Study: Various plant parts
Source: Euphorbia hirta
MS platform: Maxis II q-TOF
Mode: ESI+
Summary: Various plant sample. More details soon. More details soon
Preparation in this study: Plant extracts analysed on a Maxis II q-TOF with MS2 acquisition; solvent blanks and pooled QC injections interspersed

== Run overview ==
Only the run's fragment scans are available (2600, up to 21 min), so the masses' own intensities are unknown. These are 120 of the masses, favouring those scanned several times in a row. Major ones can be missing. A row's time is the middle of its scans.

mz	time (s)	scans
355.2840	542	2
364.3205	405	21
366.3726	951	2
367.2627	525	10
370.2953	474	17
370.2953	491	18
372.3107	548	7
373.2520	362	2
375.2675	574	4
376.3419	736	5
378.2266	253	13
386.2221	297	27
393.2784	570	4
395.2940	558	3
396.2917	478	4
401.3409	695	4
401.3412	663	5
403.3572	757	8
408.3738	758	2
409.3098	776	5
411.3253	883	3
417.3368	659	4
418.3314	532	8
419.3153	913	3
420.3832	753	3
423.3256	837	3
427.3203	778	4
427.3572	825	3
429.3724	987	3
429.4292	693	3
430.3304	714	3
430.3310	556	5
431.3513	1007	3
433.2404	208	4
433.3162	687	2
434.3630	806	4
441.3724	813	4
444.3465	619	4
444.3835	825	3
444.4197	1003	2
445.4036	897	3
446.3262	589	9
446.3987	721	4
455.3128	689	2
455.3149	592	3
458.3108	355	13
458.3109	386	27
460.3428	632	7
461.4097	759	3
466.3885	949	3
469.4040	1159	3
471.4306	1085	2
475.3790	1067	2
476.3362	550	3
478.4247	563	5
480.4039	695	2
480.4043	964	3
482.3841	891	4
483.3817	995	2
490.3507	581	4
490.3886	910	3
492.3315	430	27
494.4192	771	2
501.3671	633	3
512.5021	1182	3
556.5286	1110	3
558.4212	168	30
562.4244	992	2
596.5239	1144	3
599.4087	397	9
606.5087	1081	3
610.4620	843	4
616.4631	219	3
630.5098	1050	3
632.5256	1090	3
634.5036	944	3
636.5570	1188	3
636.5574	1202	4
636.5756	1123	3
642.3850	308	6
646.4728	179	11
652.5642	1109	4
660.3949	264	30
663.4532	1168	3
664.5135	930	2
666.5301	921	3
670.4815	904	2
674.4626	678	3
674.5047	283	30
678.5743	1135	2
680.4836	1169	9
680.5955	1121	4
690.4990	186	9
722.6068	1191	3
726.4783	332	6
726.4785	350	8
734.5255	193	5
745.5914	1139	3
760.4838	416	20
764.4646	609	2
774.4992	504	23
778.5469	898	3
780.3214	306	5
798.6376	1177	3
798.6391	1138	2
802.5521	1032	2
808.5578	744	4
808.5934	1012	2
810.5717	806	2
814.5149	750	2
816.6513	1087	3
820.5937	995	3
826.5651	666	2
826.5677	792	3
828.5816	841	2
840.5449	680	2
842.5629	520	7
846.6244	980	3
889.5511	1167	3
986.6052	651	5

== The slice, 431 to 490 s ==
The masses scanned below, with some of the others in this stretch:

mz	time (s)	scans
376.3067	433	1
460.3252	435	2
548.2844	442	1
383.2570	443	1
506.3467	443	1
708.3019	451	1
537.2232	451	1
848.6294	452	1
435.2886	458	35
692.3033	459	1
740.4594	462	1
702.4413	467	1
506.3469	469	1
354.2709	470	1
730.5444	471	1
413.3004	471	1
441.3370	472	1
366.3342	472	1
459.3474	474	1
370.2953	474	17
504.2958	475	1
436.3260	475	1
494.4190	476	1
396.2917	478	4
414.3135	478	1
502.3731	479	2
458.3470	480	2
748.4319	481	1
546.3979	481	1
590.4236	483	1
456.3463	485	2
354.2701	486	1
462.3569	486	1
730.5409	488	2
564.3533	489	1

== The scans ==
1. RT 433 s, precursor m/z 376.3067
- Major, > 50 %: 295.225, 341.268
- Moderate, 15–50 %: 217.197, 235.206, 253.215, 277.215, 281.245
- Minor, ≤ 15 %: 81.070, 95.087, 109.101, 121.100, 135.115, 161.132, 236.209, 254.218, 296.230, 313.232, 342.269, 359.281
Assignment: C20H42NO5+; most likely C20H38O5 as [M+NH4]+. No structure assigned. Class: Fatty Acyls.
Peak assignments:
  81.070 = C6H9+
  109.101 = C8H13+
  277.215 = C18H29O2+
  295.225 = C18H31O3+
  341.268 = C20H37O4+

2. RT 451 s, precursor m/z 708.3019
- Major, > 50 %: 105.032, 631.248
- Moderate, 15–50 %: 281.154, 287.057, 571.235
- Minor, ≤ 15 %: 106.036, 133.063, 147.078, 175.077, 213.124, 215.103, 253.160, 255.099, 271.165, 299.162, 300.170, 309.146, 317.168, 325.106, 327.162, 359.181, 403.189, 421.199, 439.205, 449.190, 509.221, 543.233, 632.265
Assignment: Best ion formula, uncertain: C38H46NO12+. A better scan would help confirm this.

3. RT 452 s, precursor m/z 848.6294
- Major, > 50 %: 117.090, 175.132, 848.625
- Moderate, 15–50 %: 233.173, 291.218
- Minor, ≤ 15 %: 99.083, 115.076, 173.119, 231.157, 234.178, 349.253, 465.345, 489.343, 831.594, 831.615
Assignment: Composition C42H90NO15+; not identified further. Class: Organooxygen compounds.
Peak assignments:
  117.090 = C6H13O2+
  175.132 = C9H19O3+
  291.218 = C18H29NO2+•
  349.253 = C25H33O+
  848.625 = C42H90NO15+ (precursor)

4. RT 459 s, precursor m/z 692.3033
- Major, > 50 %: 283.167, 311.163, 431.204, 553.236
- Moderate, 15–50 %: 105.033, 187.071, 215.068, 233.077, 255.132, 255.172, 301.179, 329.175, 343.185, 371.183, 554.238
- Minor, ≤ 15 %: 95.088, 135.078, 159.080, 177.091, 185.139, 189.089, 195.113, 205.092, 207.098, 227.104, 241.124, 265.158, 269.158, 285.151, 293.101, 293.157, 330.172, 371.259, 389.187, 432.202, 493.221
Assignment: C38H46NO11+; most likely C38H42O11 as [M+NH4]+. No structure assigned.

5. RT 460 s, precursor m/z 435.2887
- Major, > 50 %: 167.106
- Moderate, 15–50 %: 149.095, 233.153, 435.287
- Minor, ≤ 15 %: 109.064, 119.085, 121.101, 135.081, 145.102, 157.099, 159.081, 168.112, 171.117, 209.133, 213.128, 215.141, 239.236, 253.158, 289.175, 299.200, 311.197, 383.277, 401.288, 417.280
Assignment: Composition C29H39O3+; not identified further.
Peak assignments:
  109.064 = C7H9O+
  119.085 = C9H11+
  135.081 = C9H11O+
  159.081 = C11H11O+
  167.106 = C10H15O2+
  209.133 = C16H17+
  213.128 = C15H17O+
  233.153 = C15H21O2+
  239.236 = C16H31O+
  253.158 = C18H21O+
  299.200 = C20H27O2+
  435.287 = C29H39O3+ (precursor)

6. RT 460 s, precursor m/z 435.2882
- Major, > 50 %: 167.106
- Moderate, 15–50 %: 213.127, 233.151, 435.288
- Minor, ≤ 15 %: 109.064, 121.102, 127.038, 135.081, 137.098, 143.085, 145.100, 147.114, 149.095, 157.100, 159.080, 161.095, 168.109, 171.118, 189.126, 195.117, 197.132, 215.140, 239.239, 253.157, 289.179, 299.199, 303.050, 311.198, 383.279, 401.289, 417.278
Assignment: Composition C29H39O3+; not identified further.
Peak assignments:
  109.064 = C7H9O+
  127.038 = C6H7O3+
  135.081 = C9H11O+
  143.085 = C11H11+
  145.100 = C11H13+
  149.095 = C10H13O+
  157.100 = C12H13+
  159.080 = C11H11O+
  161.095 = C11H13O+
  167.106 = C10H15O2+
  189.126 = C13H17O+
  195.117 = C15H15+
  197.132 = C15H17+
  213.127 = C15H17O+
  289.179 = C18H25O3+
  299.199 = C20H27O2+
  417.278 = C29H37O2+
  435.288 = C29H39O3+ (precursor)

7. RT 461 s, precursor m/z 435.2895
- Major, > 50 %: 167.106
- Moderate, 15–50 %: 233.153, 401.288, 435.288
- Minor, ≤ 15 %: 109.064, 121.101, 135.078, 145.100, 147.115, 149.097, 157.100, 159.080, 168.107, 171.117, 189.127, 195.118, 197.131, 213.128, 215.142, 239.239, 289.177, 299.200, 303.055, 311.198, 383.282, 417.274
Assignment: Composition C29H39O3+; not identified further.
Peak assignments:
  109.064 = C7H9O+
  145.100 = C11H13+
  149.097 = C10H13O+
  157.100 = C12H13+
  159.080 = C11H11O+
  167.106 = C10H15O2+
  171.117 = C13H15+
  189.127 = C13H17O+
  197.131 = C15H17+
  215.142 = C15H19O+
  233.153 = C15H21O2+
  299.200 = C20H27O2+
  435.288 = C29H39O3+ (precursor)

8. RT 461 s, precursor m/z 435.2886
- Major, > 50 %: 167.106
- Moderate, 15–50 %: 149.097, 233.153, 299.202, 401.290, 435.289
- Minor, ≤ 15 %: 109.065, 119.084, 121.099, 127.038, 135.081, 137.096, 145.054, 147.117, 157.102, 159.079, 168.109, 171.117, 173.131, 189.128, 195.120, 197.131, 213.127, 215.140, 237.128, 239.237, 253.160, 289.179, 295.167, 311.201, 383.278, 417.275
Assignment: Composition C29H39O3+; not identified further.
Peak assignments:
  109.065 = C7H9O+
  127.038 = C6H7O3+
  135.081 = C9H11O+
  137.096 = C9H13O+
  147.117 = C11H15+
  149.097 = C10H13O+
  157.102 = C12H13+
  159.079 = C11H11O+
  167.106 = C10H15O2+
  171.117 = C13H15+
  189.128 = C13H17O+
  213.127 = C15H17O+
  233.153 = C15H21O2+
  239.237 = C16H31O+
  289.179 = C18H25O3+
  311.201 = C21H27O2+
  435.289 = C29H39O3+ (precursor)

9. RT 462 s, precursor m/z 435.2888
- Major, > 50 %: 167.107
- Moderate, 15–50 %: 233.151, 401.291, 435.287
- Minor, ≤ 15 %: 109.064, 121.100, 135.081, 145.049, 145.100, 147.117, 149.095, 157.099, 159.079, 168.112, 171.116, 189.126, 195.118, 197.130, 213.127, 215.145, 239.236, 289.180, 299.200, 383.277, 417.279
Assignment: Composition C29H39O3+; not identified further.
Peak assignments:
  109.064 = C7H9O+
  135.081 = C9H11O+
  145.100 = C11H13+
  147.117 = C11H15+
  149.095 = C10H13O+
  159.079 = C11H11O+
  167.107 = C10H15O2+
  171.116 = C13H15+
  189.126 = C13H17O+
  213.127 = C15H17O+
  239.236 = C16H31O+
  289.180 = C18H25O3+
  299.200 = C20H27O2+
  417.279 = C29H37O2+
  435.287 = C29H39O3+ (precursor)

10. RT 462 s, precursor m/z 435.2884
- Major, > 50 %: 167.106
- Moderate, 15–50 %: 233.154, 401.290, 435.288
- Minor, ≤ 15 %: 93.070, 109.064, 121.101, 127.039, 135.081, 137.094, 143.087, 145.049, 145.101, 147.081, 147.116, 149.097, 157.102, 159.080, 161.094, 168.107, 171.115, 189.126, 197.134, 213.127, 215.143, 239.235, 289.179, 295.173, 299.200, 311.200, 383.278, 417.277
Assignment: Composition C29H39O3+; not identified further.
Peak assignments:
  93.070 = C7H9+
  109.064 = C7H9O+
  127.039 = C6H7O3+
  145.101 = C11H13+
  147.116 = C11H15+
  159.080 = C11H11O+
  167.106 = C10H15O2+
  213.127 = C15H17O+
  215.143 = C15H19O+
  289.179 = C18H25O3+
  299.200 = C20H27O2+
  311.200 = C21H27O2+
  417.277 = C29H37O2+
  435.288 = C29H39O3+ (precursor)

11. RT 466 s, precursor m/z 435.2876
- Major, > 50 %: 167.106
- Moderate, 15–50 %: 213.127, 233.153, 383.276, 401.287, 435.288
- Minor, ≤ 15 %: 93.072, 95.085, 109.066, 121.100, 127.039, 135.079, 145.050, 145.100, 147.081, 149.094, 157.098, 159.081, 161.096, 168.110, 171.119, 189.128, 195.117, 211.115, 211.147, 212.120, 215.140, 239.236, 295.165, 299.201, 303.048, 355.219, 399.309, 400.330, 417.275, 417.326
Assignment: Best ion formula, uncertain: C29H39O3+. A better scan would help confirm this.
Peak assignments:
  95.085 = C7H11+
  127.039 = C6H7O3+
  135.079 = C9H11O+
  147.081 = C10H11O+
  161.096 = C11H13O+
  167.106 = C10H15O2+
  211.147 = C16H19+
  213.127 = C15H17O+
  233.153 = C15H21O2+
  239.236 = C16H31O+
  299.201 = C20H27O2+
  435.288 = C29H39O3+ (precursor)

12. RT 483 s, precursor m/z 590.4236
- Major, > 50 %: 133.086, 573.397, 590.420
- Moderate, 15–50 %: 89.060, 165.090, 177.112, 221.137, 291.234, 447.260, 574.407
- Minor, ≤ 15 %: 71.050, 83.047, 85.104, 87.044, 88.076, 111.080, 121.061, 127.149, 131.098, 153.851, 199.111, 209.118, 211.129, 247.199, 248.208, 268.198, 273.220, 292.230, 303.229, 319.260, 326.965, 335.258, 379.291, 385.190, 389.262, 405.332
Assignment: Losses from the precursor: NH3 to 573.397. Low-mass fragments fit 89.060 C4H9O2+, 87.044 C4H7O2+, 71.050 C4H7O+.

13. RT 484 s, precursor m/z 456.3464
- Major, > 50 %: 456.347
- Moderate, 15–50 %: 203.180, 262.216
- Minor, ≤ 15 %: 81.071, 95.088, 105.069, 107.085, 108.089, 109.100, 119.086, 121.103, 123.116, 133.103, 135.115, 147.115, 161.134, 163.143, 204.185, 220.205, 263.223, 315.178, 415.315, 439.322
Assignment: Composition C29H46NO3+; not identified further.
Peak assignments:
  105.069 = C8H9+
  107.085 = C8H11+
  119.086 = C9H11+
  203.180 = C15H23+
  220.205 = C15H26N+
  262.216 = C17H28NO+
  456.347 = C29H46NO3+ (precursor)

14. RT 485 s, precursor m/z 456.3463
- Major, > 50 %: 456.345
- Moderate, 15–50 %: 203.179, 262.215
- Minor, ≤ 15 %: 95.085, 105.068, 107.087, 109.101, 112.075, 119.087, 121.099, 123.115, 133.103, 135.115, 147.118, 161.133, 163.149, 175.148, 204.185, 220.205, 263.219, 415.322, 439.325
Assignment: Composition C29H46NO3+; not identified further.
Peak assignments:
  95.085 = C7H11+
  109.101 = C8H13+
  112.075 = C6H10NO+
  175.148 = C13H19+
  203.179 = C15H23+
  220.205 = C15H26N+
  262.215 = C17H28NO+
  456.345 = C29H46NO3+ (precursor)

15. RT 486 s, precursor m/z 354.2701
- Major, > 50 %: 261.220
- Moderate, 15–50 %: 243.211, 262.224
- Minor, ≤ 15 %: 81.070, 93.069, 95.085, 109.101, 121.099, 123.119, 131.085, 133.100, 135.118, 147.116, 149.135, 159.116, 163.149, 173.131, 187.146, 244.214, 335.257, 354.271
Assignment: Low-mass fragments fit 131.085 C10H11+, 109.101 C8H13+, 95.085 C7H11+.

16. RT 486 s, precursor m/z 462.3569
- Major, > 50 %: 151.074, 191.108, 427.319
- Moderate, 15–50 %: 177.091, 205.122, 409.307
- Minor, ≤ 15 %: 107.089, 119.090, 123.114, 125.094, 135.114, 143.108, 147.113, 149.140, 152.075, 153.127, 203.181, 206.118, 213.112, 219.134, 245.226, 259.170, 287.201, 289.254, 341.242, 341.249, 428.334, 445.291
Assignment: Composition C28H48NO4+; not identified further. Class: Prenol lipids.
Peak assignments:
  151.074 = C9H11O2+
  153.127 = C10H17O+
  177.091 = C11H13O2+
  205.122 = C13H17O2+
  206.118 = C12H16NO2+
  213.112 = C11H17O4+
  245.226 = C18H29+
  287.201 = C19H27O2+
  427.319 = C28H43O3+

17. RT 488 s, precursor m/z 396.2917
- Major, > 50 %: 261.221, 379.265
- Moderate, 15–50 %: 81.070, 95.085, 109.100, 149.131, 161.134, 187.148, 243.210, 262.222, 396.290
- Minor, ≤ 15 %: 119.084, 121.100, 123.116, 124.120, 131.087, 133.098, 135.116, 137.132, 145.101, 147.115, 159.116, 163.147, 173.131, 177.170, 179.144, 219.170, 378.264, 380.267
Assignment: Losses from the precursor: NH3 to 379.265. Low-mass fragments fit 163.147 C12H19+, 137.132 C10H17+, 95.085 C7H11+, 81.070 C6H9+.

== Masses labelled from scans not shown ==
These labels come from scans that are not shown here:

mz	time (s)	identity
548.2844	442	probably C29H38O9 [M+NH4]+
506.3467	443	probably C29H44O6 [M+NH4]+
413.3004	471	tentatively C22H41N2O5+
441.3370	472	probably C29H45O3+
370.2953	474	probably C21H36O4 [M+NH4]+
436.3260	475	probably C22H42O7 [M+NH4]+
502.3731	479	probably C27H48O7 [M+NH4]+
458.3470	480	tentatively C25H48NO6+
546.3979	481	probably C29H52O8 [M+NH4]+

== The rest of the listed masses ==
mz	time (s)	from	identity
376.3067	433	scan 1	probably C20H38O5 [M+NH4]+
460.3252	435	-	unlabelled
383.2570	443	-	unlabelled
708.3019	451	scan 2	tentatively C38H46NO12+
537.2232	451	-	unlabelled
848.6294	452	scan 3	C42H90NO15+
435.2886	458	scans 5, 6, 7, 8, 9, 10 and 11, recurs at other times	C29H39O3+ (perhaps background, or a peak's tail)
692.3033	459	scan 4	probably C38H42O11 [M+NH4]+
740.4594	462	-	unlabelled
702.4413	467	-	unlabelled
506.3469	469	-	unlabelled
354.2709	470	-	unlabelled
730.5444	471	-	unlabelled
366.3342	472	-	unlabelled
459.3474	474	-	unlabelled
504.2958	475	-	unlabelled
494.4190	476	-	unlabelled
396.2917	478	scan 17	unlabelled
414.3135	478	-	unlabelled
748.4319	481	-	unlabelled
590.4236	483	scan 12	unlabelled
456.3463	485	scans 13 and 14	C29H46NO3+
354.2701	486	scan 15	unlabelled
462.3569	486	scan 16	C28H48NO4+
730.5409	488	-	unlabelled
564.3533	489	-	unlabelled